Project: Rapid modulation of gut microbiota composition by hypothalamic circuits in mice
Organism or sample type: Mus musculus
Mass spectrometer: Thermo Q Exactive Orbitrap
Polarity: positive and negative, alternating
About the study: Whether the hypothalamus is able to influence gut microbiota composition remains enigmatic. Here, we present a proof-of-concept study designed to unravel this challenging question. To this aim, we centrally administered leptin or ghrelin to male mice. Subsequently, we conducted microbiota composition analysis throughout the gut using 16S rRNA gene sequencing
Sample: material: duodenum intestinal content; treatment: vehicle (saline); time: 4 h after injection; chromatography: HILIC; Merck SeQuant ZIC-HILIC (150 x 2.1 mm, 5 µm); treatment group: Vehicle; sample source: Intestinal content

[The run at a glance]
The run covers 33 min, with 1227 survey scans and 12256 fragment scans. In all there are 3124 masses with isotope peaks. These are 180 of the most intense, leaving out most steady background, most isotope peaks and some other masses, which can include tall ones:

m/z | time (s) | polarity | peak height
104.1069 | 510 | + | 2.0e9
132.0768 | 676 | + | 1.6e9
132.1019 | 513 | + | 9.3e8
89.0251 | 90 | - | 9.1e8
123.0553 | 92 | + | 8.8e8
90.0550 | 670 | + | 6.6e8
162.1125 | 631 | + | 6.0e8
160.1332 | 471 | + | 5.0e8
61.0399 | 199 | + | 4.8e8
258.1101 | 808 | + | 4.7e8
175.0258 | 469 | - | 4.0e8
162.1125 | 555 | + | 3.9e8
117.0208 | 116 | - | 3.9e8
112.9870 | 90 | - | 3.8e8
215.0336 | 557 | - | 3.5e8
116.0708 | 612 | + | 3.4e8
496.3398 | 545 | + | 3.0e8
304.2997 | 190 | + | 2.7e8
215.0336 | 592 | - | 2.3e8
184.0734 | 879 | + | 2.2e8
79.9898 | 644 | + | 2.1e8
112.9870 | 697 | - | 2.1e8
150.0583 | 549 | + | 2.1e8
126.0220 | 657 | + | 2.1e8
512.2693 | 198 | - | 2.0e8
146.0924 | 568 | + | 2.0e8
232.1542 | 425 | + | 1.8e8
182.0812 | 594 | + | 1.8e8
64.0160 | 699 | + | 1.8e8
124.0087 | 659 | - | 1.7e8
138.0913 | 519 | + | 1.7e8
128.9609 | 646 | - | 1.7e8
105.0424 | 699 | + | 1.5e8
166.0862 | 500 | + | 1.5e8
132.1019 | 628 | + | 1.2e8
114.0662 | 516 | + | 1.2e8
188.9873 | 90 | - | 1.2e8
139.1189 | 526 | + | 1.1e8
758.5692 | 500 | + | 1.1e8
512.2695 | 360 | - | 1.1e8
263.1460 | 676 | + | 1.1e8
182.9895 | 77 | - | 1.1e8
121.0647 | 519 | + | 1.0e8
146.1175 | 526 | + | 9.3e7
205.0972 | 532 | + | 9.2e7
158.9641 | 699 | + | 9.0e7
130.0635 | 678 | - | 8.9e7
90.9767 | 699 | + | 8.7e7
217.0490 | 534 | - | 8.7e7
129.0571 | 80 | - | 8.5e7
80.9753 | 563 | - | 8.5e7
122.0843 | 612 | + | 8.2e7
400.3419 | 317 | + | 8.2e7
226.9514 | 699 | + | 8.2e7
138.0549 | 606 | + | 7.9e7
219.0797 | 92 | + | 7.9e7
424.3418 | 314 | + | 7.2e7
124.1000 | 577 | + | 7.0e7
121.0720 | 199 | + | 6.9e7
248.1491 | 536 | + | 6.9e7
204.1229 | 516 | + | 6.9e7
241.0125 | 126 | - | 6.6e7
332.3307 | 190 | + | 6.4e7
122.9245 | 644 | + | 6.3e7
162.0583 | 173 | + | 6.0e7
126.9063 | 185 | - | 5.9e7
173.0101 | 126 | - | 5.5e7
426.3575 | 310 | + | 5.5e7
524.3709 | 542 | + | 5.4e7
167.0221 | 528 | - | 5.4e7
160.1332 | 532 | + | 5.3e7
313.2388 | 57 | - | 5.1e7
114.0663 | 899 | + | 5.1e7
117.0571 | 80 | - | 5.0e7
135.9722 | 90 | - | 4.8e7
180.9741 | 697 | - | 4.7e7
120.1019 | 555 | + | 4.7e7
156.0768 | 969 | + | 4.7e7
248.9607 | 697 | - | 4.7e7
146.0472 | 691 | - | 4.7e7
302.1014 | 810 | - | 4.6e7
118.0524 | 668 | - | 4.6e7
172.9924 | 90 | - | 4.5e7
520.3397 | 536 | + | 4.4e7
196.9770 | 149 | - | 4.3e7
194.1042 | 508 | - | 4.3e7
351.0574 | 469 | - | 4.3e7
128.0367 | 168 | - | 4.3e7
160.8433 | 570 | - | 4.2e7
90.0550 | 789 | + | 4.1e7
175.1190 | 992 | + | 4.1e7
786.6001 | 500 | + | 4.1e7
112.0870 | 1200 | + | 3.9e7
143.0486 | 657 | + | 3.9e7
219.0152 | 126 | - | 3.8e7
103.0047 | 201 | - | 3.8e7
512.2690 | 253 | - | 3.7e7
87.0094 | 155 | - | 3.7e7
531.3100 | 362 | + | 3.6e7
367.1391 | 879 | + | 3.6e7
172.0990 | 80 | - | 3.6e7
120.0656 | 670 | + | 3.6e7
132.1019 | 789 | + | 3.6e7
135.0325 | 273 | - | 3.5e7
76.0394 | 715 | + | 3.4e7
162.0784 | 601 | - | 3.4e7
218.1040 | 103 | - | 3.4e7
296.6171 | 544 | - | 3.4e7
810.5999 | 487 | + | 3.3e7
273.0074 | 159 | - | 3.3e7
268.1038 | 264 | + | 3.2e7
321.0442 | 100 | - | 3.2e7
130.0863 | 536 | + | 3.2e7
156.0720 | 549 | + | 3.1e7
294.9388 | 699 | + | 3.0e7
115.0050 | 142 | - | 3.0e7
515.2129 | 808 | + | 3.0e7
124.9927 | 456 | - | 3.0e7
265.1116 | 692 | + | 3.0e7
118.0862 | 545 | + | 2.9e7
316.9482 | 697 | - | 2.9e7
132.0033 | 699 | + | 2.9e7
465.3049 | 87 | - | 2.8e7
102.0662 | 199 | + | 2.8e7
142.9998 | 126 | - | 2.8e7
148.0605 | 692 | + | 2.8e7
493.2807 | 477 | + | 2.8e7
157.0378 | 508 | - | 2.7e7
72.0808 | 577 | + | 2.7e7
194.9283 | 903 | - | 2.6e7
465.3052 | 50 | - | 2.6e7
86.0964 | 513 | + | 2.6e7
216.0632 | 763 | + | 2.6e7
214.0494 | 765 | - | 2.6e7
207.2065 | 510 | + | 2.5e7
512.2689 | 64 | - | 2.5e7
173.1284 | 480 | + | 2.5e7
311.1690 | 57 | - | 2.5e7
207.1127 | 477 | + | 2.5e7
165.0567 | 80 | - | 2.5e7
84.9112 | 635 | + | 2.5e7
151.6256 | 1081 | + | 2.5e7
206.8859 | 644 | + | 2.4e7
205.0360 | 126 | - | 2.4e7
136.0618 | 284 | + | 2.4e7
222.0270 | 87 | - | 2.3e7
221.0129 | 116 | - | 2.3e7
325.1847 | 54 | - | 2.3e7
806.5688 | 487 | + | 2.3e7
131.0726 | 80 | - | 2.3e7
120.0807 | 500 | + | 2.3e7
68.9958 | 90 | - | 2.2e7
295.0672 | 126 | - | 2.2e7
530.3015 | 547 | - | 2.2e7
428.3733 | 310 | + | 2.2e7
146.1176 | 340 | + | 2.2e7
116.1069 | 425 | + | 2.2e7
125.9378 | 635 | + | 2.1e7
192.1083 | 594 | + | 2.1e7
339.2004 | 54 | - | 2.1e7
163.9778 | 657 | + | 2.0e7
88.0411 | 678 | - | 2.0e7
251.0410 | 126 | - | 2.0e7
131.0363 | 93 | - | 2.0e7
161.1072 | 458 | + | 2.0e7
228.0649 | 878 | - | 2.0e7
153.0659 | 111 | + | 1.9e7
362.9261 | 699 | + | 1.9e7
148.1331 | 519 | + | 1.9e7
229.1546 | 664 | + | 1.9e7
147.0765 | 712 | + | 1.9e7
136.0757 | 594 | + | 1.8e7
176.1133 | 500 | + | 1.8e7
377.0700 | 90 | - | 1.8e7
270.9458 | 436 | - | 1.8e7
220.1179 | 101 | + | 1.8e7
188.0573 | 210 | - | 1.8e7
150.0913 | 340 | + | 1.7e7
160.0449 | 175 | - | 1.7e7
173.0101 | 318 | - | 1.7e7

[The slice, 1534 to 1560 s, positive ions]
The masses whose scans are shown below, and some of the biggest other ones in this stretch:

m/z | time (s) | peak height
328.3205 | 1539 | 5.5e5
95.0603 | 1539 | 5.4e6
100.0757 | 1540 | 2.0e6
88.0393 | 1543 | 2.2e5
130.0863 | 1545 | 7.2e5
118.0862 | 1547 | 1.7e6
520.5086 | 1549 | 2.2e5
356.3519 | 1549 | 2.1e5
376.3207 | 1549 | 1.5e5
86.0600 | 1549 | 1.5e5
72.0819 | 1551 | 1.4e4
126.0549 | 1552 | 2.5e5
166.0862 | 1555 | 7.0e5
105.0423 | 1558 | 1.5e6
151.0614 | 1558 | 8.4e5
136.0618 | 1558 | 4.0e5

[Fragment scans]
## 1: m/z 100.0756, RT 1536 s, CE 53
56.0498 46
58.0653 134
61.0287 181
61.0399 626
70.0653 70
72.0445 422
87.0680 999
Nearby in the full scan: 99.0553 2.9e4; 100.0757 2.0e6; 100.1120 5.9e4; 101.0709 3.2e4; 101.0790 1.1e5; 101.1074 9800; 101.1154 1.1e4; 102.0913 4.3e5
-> The ion is C5H10NO+. Estimated probability 0.90.
Peak formulas, by exact mass:
m/z 72.0445 C3H6NO+ (C2H4 lost)
m/z 70.0653 C4H8N+ (CH2O lost)
m/z 58.0653 C3H8N+ (C2H2O lost)
m/z 56.0498 C3H6N+ (C2H4O lost)

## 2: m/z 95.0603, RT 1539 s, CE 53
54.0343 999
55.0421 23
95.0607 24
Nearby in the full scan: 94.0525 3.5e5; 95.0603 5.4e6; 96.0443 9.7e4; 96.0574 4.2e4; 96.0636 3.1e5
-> The ion is C5H7N2+. Estimated probability 1.00.
Peak formulas, by exact mass:
m/z 95.0607 C5H7N2+ precursor
m/z 54.0343 C3H4N+ (C2H3N lost)

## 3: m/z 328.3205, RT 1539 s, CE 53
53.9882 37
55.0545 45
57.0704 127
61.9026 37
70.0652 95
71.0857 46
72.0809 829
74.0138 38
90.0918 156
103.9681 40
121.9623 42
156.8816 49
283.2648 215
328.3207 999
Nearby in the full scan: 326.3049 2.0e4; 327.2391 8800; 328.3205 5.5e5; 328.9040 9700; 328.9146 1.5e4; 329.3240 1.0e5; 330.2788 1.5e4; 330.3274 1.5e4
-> Ion C20H42NO2+, likely [M+H]+ of C20H41NO2; structure open. Estimated probability 0.96. Likely class: Fatty Acyls.
Candidates for C20H41NO2 [M+H]+, with the chance of each:
2-(dimethylamino)ethyl hexadecanoate, CCCCCCCCCCCCCCCC(=O)OCCN(C)C, p=0.16
1-(dimethylamino)ethyl hexadecanoate, CCCCCCCCCCCCCCCC(=O)OC(C)N(C)C, p=0.09
none of these, p=0.75
Peak formulas, by exact mass:
m/z 328.3207 C20H42NO2+ precursor
m/z 90.0918 C4H12NO+
m/z 72.0809 C4H10N+
m/z 71.0857 C5H11+
m/z 70.0652 C4H8N+
m/z 57.0704 C4H9+
m/z 55.0545 C4H7+

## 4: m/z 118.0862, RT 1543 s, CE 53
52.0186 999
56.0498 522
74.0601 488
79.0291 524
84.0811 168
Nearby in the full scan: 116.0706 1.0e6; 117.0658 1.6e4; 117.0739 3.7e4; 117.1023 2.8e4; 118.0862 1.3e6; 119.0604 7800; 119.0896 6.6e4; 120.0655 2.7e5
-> The ion is C5H12NO2+. Estimated probability 0.98.
Peak formulas, by exact mass:
m/z 74.0601 C3H8NO+ (C2H4O lost)
m/z 56.0498 C3H6N+ (C2H6O2 lost)
m/z 52.0186 C3H2N+

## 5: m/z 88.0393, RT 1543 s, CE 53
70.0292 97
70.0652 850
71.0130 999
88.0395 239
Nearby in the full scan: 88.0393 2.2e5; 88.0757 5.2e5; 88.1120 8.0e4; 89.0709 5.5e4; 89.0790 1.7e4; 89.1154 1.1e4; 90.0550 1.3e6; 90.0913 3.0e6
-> The ion is C3H6NO2+. Estimated probability 1.00.
Peak formulas, by exact mass:
m/z 88.0395 C3H6NO2+ precursor
m/z 71.0130 C3H3O2+ (NH3 lost)
m/z 70.0292 C3H4NO+ (H2O lost)

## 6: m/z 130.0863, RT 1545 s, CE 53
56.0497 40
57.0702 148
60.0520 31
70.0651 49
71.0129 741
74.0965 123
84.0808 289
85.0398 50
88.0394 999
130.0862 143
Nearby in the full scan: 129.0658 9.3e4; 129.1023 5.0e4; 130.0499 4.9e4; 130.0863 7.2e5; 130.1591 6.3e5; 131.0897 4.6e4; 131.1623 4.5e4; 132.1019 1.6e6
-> Ion C6H12NO2+, likely [M+H]+ of C6H11NO2; structure open. Estimated probability 0.95.
Candidates for C6H11NO2 [M+H]+, with the chance of each:
CC(C)NC(=O)C=CO (in silico), p=0.09
3-propoxyprop-2-enamide, CCCOC=CC(N)=O, p=0.03
3-hydroxy-N-propylprop-2-enamide, CCCNC(=O)C=CO, p=0.03
none of these, p=0.85
Peak formulas, by exact mass:
m/z 130.0862 C6H12NO2+ precursor
m/z 88.0394 C3H6NO2+ (C3H6 lost)
m/z 84.0808 C5H10N+ (CH2O2 lost)
m/z 74.0965 C4H12N+ (C2O2 lost)
m/z 71.0129 C3H3O2+ (C3H9N lost)
m/z 70.0651 C4H8N+ (C2H4O2 lost)
m/z 57.0702 C4H9+ (C2H3NO2 lost)
m/z 56.0497 C3H6N+ (C3H6O2 lost)

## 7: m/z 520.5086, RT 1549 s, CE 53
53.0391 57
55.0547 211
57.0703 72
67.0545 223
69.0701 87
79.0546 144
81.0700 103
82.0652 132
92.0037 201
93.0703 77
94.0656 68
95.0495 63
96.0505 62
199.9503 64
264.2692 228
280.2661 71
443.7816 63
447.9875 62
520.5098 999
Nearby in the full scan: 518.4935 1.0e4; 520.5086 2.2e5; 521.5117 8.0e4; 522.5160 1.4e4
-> Level 3: Cer 18:1;O2/16:0 | C34H67NO3 | [M+H-H2O]+.
Peak formulas, by exact mass:
m/z 520.5098 C34H66NO2+ precursor
m/z 264.2692 C18H34N+
m/z 95.0495 C6H7O+
m/z 94.0656 C6H8N+
m/z 93.0703 C7H9+
m/z 82.0652 C5H8N+
m/z 81.0700 C6H9+
m/z 79.0546 C6H7+
m/z 69.0701 C5H9+
m/z 67.0545 C5H7+
m/z 57.0703 C4H9+
m/z 55.0547 C4H7+
m/z 53.0391 C4H5+

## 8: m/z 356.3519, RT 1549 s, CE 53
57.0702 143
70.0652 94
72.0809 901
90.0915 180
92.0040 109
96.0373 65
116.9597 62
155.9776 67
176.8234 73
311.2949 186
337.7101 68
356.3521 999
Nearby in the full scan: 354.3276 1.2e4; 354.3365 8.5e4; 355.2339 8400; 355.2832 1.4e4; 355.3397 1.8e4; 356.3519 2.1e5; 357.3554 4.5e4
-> Ion C22H46NO2+, likely [M+H]+ of C22H45NO2; structure open. Estimated probability 0.97. Likely class: Fatty Acyls.
Candidates for C22H45NO2 [M+H]+, with the chance of each:
2-(dimethylamino)ethyl octadecanoate, CCCCCCCCCCCCCCCCCC(=O)OCCN(C)C, p=0.28
1-(dimethylamino)ethyl octadecanoate, CCCCCCCCCCCCCCCCCC(=O)OC(C)N(C)C, p=0.04
none of these, p=0.68
Peak formulas, by exact mass:
m/z 356.3521 C22H46NO2+ precursor
m/z 311.2949 C20H39O2+ (C2H7N lost)
m/z 90.0915 C4H12NO+
m/z 72.0809 C4H10N+
m/z 70.0652 C4H8N+
m/z 57.0702 C4H9+

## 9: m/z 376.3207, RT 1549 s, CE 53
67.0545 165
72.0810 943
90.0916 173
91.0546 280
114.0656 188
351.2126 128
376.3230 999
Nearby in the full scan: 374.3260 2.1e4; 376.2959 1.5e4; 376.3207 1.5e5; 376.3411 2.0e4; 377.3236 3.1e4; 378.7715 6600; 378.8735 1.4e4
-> Ion C24H42NO2+, likely [M+H]+ of C24H41NO2; structure open. Estimated probability 0.90. Likely class: Fatty Acyls.
Candidates for C24H41NO2 [M+H]+, with the chance of each:
CCCCCC=CCC=CCC=CCC=CCCCC(=O)OCCN(C)C, p=0.46
CCCCCCC#CC1CCCC1CC=CCCCC(=O)OCCN(C)C, p=0.09
N-(4-hydroxybutyl)icosa-5,8,11,14-tetraenamide, CCCCCC=CCC=CCC=CCC=CCCCC(=O)NCCCCO, p=0.08
none of these, p=0.37
Peak formulas, by exact mass:
m/z 376.3230 C24H42NO2+ precursor
m/z 91.0546 C7H7+
m/z 90.0916 C4H12NO+
m/z 72.0810 C4H10N+
m/z 67.0545 C5H7+

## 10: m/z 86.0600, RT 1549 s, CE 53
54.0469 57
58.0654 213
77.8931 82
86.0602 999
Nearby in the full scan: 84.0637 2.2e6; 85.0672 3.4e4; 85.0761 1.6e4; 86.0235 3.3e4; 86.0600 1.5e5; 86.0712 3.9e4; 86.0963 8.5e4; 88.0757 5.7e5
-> The ion is C4H8NO+. Estimated probability 0.97.
Candidates for C4H7NO [M+H]+, with the chance of each:
1,3-dimethylaziridin-2-one, CC1C(=O)N1C, p=0.24
3-ethylaziridin-2-one, CCC1NC1=O, p=0.05
none of these, p=0.71
Peak formulas, by exact mass:
m/z 86.0602 C4H8NO+ precursor
m/z 58.0654 C3H8N+ (CO lost)

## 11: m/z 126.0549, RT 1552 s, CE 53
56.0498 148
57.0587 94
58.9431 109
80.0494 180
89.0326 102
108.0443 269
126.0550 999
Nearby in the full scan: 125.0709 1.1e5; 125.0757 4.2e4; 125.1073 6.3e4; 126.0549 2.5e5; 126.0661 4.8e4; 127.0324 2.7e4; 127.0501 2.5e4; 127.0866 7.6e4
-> The ion is C6H8NO2+. Estimated probability 0.98.
Peak formulas, by exact mass:
m/z 126.0550 C6H8NO2+ precursor
m/z 108.0443 C6H6NO+ (H2O lost)
m/z 80.0494 C5H6N+ (CH2O2 lost)
m/z 56.0498 C3H6N+ (C3H2O2 lost)

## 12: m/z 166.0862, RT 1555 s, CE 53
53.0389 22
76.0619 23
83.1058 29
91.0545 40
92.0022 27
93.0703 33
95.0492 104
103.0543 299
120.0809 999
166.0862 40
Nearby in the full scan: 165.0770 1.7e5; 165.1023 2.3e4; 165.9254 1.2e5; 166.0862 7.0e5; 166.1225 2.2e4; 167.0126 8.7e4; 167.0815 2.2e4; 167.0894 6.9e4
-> Level 2: Phenylalanine | C9H11NO2 | [M+H]+ | NC(Cc1ccccc1)C(=O)O.
Peak formulas, by exact mass:
m/z 166.0862 C9H12NO2+ precursor
m/z 120.0809 C8H10N+ phenylalanine immonium
m/z 103.0543 C8H7+ (CH5NO2 lost)
m/z 95.0492 C6H7O+ (C3H5NO lost)
m/z 93.0703 C7H9+ (C2H3NO2 lost)
m/z 91.0545 C7H7+ benzyl/tropylium
m/z 53.0389 C4H5+

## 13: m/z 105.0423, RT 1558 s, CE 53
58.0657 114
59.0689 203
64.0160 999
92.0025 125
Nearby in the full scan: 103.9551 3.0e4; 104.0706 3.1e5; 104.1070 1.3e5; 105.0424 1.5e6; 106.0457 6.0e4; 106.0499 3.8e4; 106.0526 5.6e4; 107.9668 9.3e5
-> The ion is C4H6N2Na+. Another ion of the same compound would help confirm this. Estimated probability 0.98.
Peak formulas, by exact mass:
m/z 64.0160 C2H3NNa+ (C2H3N lost)

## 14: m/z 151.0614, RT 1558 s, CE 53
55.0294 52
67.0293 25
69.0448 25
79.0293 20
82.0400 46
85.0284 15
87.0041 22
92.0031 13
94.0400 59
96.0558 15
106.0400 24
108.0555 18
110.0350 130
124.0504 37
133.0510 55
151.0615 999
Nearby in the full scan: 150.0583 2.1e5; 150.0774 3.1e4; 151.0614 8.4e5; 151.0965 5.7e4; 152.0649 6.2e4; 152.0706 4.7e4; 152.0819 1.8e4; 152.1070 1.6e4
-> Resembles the [M+H]+ spectrum of Hypoxanthine (O=c1[nH]cnc2[nH]cnc12, m/z 137.0458); the precursor differs by +CH2. (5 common, 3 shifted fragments) Ion C6H7N4O+, neutral C6H6N4O. The scaffold is a hypothesis.
Peak formulas, by exact mass:
m/z 151.0615 C6H7N4O+ precursor
m/z 133.0510 C6H5N4+ (H2O lost)
m/z 124.0504 C5H6N3O+ (HCN lost)
m/z 110.0350 C4H4N3O+ (C2H3N lost)
m/z 108.0555 C5H6N3+ (HNCO lost)
m/z 106.0400 C5H4N3+ (CH3NO lost)
m/z 96.0558 C4H6N3+ (C2HNO lost)
m/z 94.0400 C4H4N3+ (C2H3NO lost)
m/z 82.0400 C3H4N3+ (C3H3NO lost)
m/z 79.0293 C4H3N2+ (C2H4N2O lost)
m/z 69.0448 C3H5N2+ (C3H2N2O lost)
m/z 67.0293 C3H3N2+ (C3H4N2O lost)
m/z 55.0294 C2H3N2+ (C4H4N2O lost)

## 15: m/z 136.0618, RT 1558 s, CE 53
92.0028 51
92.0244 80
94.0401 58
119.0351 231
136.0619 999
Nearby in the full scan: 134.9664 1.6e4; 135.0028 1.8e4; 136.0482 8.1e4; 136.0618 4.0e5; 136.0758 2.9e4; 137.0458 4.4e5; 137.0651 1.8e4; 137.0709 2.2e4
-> The ion is C5H6N5+. Estimated probability 1.00.
Peak formulas, by exact mass:
m/z 136.0619 C5H6N5+ precursor
m/z 119.0351 C5H3N4+ (NH3 lost)
m/z 94.0401 C4H4N3+ (CH2N2 lost)
m/z 92.0244 C4H2N3+ (CH4N2 lost)

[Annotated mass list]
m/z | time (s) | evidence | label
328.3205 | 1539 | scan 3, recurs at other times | probably C20H41NO2 [M+H]+ (perhaps background, or a peak's tail)
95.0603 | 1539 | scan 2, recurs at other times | C5H7N2+ (perhaps background, or a peak's tail)
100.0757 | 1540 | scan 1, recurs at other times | C5H10NO+ (perhaps background, or a peak's tail)
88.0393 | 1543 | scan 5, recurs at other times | C3H6NO2+ (perhaps background, or a peak's tail)
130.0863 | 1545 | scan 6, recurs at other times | probably C6H11NO2 [M+H]+ (perhaps background, or a peak's tail)
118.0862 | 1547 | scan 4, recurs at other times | C5H12NO2+ (perhaps background, or a peak's tail)
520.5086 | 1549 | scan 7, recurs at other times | Cer 18:1;O2/16:0, C34H67NO3 [M+H-H2O]+ (perhaps background, or a peak's tail)
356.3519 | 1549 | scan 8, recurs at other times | probably C22H45NO2 [M+H]+ (perhaps background, or a peak's tail)
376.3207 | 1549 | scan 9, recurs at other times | probably C24H41NO2 [M+H]+ (perhaps background, or a peak's tail)
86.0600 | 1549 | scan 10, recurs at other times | C4H8NO+ (perhaps background, or a peak's tail)
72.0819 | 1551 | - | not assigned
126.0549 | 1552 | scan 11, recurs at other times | C6H8NO2+ (perhaps background, or a peak's tail)
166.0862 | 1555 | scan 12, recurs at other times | putatively Phenylalanine, C9H11NO2 [M+H]+ (perhaps background, or a peak's tail)
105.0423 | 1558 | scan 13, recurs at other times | probably C4H6N2Na+ (perhaps background, or a peak's tail)
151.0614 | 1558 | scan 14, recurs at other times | probably C6H6N4O [M+H]+ (perhaps background, or a peak's tail)
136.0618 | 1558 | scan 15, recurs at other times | C5H6N5+ (perhaps background, or a peak's tail)